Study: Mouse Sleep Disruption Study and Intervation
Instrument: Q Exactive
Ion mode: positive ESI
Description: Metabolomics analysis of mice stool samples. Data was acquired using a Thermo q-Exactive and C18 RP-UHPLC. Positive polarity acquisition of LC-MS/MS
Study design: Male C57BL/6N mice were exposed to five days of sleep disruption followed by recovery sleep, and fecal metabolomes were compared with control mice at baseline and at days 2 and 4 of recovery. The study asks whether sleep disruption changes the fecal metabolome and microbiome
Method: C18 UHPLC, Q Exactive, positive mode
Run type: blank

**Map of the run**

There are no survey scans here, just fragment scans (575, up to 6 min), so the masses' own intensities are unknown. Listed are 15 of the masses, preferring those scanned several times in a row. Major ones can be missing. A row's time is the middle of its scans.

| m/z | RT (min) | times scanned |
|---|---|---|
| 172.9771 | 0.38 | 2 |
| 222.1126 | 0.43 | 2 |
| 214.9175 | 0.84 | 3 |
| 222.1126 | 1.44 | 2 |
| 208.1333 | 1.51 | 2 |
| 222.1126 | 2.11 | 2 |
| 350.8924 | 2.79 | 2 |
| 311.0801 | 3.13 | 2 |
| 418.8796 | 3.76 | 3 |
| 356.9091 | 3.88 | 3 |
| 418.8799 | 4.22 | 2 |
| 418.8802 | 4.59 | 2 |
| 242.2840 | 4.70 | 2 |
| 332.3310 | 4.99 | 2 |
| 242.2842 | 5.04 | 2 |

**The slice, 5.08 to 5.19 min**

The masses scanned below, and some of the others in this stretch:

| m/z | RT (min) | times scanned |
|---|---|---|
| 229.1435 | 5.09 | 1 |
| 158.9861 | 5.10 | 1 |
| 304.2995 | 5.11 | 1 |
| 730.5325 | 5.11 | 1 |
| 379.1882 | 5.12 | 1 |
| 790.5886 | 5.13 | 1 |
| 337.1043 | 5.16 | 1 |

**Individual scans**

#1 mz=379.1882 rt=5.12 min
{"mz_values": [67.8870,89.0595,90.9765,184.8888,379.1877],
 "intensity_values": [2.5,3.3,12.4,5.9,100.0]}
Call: Ion formula probably C22H28NaO4+.

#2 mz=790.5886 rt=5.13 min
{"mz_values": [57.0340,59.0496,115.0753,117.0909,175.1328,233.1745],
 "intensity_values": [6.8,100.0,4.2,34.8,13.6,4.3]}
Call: [M+NH4]+ of C39H80O14, probably CC(O)COC(C)COC(C)COC(C)COC(C)COC(C)COC(C)COC(C)COC(C)COC(C)COC(C)COC(C)COC(C)CO. Confidence 0.77. Likely class: Organooxygen compounds.
Assigned peaks: 57.0340: C3H5O+; 59.0496: C3H7O+; 115.0753: C6H11O2+; 117.0909: C6H13O2+; 175.1328: C9H19O3+; 233.1745: C12H25O4+
Structure candidates for C39H80O14 [M+NH4]+, most likely first: CC(O)COC(C)COC(C)COC(C)COC(C)COC(C)COC(C)COC(C)COC(C)COC(C)COC(C)COC(C)COC(C)CO: 77%; none of these: 23%

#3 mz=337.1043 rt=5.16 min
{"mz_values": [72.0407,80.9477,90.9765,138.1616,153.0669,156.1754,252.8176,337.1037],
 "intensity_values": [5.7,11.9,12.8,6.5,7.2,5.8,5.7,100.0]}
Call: Ion formula probably C18H18NaO5+. This scan alone may not settle the call.

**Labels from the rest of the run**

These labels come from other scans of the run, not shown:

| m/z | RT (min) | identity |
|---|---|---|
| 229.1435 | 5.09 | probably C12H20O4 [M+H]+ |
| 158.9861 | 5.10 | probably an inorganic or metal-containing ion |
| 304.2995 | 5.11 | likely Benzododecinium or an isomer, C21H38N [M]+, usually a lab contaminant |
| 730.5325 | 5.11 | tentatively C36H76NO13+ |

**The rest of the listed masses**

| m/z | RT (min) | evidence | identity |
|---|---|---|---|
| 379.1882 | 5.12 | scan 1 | tentatively C22H28NaO4+ |
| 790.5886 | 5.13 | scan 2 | likely CC(O)COC(C)COC(C)COC(C)COC(C)COC(C)COC(C)COC(C)COC(C)COC(C)COC(C)COC(C)COC(C)CO, C39H80O14 [M+NH4]+, usually a lab contaminant |
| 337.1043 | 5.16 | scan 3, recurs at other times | tentatively C18H18NaO5+ (perhaps background, or a peak's tail) |